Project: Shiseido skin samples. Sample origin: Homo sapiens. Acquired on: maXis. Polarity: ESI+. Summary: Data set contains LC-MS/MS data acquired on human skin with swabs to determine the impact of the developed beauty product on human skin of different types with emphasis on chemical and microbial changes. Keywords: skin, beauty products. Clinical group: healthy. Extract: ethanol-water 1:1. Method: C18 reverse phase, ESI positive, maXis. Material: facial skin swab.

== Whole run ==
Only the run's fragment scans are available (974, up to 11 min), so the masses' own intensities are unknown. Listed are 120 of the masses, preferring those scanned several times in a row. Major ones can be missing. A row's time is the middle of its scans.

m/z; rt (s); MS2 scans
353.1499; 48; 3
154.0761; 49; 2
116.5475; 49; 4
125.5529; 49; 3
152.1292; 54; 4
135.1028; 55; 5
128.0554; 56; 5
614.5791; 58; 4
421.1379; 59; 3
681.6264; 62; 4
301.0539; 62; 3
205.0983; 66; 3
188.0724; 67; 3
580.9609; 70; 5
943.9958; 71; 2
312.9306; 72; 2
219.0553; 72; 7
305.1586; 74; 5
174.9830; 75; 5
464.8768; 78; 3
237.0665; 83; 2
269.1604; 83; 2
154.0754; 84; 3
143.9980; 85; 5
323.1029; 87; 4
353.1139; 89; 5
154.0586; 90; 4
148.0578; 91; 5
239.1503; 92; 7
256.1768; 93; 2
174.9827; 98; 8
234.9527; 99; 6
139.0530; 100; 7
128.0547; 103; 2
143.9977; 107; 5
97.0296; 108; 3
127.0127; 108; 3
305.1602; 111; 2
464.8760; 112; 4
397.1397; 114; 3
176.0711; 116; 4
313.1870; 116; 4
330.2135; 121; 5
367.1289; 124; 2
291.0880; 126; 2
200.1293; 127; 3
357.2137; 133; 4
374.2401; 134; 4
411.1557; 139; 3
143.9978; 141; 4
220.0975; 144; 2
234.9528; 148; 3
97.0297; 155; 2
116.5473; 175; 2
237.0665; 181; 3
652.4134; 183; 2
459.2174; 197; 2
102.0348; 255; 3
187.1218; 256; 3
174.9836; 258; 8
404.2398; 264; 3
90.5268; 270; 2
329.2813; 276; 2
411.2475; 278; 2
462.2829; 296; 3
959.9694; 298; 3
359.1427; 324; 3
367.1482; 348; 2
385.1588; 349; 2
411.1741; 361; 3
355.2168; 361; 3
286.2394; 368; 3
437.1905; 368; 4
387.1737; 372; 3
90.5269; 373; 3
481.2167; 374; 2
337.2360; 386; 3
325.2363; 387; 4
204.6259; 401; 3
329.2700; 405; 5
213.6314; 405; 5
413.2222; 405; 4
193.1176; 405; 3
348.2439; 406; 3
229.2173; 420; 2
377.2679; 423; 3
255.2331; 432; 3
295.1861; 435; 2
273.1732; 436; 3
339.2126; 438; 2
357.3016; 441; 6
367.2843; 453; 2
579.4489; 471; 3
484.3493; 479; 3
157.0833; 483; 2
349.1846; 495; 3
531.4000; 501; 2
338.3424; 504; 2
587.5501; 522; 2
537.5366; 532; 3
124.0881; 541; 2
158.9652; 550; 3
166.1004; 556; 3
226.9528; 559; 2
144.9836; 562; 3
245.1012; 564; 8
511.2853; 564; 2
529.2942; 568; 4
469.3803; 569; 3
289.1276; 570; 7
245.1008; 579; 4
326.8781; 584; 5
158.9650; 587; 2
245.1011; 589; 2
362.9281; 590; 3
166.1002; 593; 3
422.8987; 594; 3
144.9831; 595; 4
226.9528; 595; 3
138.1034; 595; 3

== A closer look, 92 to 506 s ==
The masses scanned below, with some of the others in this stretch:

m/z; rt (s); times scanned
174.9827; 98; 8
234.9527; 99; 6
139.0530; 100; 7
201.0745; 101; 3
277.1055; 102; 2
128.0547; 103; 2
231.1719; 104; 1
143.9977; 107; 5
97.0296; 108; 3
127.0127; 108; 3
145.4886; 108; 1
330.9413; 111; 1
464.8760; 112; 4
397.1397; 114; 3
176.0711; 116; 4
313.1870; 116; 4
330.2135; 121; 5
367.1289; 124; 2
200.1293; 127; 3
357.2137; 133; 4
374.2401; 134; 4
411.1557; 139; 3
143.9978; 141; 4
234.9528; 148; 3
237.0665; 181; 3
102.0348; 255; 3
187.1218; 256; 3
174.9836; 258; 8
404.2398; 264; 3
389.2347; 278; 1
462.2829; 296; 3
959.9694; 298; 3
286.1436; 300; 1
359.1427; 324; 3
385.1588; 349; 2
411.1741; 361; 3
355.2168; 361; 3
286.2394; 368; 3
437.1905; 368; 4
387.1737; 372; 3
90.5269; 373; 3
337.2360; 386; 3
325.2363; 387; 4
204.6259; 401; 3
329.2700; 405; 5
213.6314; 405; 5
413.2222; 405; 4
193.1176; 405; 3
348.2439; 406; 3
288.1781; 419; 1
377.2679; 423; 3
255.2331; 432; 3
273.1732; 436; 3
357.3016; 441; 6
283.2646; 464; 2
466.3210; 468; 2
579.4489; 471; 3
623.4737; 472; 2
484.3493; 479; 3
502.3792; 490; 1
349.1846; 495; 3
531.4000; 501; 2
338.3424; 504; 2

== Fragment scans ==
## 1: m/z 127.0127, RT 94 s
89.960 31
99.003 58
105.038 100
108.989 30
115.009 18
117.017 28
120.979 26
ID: Reads as inorganic or metal-containing ion. This scan alone may not settle the call. Confidence 0.76.

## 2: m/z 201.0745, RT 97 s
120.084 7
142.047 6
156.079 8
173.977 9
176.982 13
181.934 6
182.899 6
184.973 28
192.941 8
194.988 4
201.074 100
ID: Reads as inorganic or metal-containing ion. This scan alone may not settle the call. Confidence 0.77.

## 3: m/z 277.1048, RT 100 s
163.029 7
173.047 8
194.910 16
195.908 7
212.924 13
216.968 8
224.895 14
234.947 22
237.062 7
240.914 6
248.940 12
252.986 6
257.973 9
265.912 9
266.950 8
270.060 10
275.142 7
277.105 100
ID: Unassigned.

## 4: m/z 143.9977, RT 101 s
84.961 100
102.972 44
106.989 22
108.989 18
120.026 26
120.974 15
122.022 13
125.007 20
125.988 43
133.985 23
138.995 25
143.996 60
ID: Reads as inorganic or metal-containing ion. This scan alone may not settle the call. Confidence 0.76.

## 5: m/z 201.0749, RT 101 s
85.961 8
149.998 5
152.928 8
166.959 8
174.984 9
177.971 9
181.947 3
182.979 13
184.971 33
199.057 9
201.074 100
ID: Reads as inorganic or metal-containing ion. This scan alone may not settle the call. Confidence 0.76.

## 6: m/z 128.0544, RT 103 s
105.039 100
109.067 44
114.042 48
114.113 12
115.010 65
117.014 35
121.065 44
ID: Tentative composition C6H10NS+. This scan alone may not settle the call. Much of the strong signal is not assigned to this ion.

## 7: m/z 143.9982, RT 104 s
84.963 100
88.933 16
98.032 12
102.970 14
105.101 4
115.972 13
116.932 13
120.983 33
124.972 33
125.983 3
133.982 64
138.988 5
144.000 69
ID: Reads as inorganic or metal-containing ion. Confidence 0.80.

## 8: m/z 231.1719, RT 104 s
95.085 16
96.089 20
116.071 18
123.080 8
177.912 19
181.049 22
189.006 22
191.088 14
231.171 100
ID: Tentative composition C11H23N2O3+. This scan alone may not settle the call.

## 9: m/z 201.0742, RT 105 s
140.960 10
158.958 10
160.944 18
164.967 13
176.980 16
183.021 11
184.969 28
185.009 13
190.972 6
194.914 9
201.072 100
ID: Reads as inorganic or metal-containing ion. This scan alone may not settle the call. Confidence 0.78.

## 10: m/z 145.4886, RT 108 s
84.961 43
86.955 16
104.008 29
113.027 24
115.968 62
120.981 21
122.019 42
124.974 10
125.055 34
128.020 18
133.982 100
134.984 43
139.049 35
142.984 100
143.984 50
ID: Reads as inorganic or metal-containing ion. This scan alone may not settle the call. Confidence 0.72.

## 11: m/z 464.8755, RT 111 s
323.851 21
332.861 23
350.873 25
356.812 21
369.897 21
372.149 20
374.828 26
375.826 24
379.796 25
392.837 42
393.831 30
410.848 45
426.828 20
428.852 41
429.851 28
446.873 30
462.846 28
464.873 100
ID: Precursor loses 2 H2O to 428.852.

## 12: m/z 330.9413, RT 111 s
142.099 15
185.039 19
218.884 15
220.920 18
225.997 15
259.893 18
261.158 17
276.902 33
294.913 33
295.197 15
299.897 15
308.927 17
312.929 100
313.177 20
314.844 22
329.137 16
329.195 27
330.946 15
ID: Precursor loses H2O to 312.929, CH5N to 299.897.

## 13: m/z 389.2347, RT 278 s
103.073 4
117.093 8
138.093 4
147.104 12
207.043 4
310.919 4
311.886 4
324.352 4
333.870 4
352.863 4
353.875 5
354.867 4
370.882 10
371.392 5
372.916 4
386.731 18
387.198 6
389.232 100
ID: Small ions: 138.093 C8H12NO+, 117.093 C6H13O2+.

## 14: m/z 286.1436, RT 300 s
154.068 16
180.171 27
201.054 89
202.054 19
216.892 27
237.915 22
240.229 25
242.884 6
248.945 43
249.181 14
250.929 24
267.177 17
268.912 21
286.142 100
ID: Tentative composition C17H20NO3+. This scan alone may not settle the call.

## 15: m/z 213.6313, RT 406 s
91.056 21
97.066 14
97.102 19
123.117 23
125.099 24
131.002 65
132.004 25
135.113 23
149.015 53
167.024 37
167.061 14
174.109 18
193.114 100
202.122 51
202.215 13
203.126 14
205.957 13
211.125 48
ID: No confident match or formula.

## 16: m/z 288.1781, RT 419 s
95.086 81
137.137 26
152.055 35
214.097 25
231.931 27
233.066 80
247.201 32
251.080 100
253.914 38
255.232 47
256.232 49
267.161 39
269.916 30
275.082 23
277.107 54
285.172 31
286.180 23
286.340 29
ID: Small ions: 95.086 C7H11+.

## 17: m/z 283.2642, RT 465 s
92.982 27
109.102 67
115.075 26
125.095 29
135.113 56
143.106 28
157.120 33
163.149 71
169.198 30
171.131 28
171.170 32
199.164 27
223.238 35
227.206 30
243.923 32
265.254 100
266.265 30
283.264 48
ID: Ranked ion formulas (unconfirmed): C18H35O2+ 0.72. If right, neutral C18H34O2, [M+H]+. Assuming C18H35O2+: fragments: 265.254 C18H33O+, 143.106 C8H15O2+, 125.095 C8H13O+, 115.075 C6H11O2+, 109.102 C8H13+. Precursor loses H2O to 265.254.

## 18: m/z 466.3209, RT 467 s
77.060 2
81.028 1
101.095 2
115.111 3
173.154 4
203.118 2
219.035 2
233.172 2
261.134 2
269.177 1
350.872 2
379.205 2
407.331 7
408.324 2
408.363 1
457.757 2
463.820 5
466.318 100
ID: Small ions: 77.060 C3H9O2+.

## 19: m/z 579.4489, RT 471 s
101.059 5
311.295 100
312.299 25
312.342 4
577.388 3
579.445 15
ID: Tentative composition C31H63O9+. Confidence 0.60.
Peak formulas, by exact mass:
  579.445 = C31H63O9+ (precursor)
  311.295 = C20H39O2+
  101.059 = C5H9O2+
Possible structures for C31H62O9 [M+H]+ (probability):
  CCCCCCCCCCCCCCCCCC(=O)OCCOCC(COCCOCCOCCO)OCCO (in silico), p=10%
  other, p=90%

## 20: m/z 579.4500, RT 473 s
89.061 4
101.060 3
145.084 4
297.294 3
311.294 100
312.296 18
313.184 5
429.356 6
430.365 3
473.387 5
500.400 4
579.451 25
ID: Tentative composition C31H63O9+. Confidence 0.60.
Peak formulas, by exact mass:
  579.451 = C31H63O9+ (precursor)
  473.387 = C27H53O6+
  429.356 = C25H49O5+
  313.184 = C13H29O8+
  311.294 = C20H39O2+
Possible structures for C31H62O9 [M+H]+ (probability):
  CCCCCCCCCCCCCCCCCC(=O)OCCOCC(COCCOCCOCCO)OCCO (in silico), p=10%
  other, p=90%

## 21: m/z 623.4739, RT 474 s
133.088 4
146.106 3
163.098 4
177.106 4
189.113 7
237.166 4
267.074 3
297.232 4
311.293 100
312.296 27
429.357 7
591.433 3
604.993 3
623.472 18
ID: Likely formula C33H66O10 ([M+H]+, ion C33H67O10+). Confidence 0.77. Class: Glycerolipids. This scan alone may not settle the call.
Peak formulas, by exact mass:
  623.472 = C33H67O10+ (precursor)
  429.357 = C25H49O5+
  311.293 = C20H39O2+
  189.113 = C9H17O4+
  163.098 = C7H15O4+

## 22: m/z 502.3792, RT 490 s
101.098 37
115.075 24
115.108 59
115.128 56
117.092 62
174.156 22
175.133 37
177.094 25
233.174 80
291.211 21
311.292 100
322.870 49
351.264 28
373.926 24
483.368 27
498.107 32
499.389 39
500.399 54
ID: Small ions: 101.098 C6H13O+.

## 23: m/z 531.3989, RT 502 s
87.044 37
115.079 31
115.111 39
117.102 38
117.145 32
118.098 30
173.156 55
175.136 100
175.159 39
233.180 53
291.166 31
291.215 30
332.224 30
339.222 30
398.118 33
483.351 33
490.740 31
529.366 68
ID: Small ions: 173.156 C10H21O2+, 118.098 C4H12N3O+, 117.102 C5H13N2O+, 87.044 C4H7O2+.

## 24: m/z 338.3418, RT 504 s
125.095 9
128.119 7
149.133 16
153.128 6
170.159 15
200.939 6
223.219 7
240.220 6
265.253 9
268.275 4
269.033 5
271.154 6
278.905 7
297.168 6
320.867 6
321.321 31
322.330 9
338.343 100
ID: Tentative composition C22H44NO+. This scan alone may not settle the call.

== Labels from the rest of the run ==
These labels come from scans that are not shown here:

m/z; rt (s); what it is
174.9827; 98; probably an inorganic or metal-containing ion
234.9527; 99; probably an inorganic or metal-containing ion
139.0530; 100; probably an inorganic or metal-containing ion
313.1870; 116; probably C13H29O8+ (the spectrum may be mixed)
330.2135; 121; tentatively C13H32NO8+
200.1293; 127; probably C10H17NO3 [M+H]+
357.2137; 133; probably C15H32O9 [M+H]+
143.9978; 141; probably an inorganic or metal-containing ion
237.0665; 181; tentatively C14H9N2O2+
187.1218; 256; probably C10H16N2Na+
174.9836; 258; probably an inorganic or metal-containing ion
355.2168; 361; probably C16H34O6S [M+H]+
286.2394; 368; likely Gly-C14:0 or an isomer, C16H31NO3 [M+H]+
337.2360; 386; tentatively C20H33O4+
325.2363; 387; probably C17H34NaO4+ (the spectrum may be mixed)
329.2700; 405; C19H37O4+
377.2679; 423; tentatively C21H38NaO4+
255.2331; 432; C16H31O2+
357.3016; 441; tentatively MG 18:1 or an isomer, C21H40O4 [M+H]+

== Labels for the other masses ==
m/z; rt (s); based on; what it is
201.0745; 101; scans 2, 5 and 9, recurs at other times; probably an inorganic or metal-containing ion (perhaps background, or a peak's tail)
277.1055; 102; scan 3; not assigned
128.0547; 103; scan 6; tentatively C6H10NS+ (the spectrum may be mixed)
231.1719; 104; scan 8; tentatively C11H23N2O3+
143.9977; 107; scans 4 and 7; probably an inorganic or metal-containing ion
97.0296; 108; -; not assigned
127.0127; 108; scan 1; probably an inorganic or metal-containing ion
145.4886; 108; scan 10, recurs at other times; probably an inorganic or metal-containing ion (perhaps background, or a peak's tail)
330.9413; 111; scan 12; not assigned
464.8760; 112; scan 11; not assigned
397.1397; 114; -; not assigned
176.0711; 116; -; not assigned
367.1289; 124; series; probably a PEG-type polymer or detergent, one of a series 44.026 Da apart in neutral mass
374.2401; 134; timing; probably [M+NH4]+ of the molecule that gives 357.2137 (C15H32O9)
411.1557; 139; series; probably a PEG-type polymer or detergent, one of a series 44.026 Da apart in neutral mass
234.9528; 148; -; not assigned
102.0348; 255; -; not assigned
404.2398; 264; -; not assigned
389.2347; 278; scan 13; not assigned
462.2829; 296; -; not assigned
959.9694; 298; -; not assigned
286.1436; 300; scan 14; tentatively C17H20NO3+
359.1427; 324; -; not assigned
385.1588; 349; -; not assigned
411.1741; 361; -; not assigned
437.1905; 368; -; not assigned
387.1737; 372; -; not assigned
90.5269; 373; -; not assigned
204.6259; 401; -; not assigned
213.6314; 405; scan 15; not assigned
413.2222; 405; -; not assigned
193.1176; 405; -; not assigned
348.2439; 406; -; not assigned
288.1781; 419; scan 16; not assigned
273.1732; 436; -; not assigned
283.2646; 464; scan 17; not assigned
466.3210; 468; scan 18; not assigned
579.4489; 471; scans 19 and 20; tentatively C31H63O9+
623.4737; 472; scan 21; probably C33H66O10 [M+H]+
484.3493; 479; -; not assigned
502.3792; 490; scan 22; not assigned
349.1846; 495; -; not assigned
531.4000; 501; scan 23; not assigned
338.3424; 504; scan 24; tentatively C22H44NO+

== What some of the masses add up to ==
- At 133 s, 2 masses probably come from one molecule, C15H32O9: 357.2137 [M+H]+ and 374.2401 [M+NH4]+.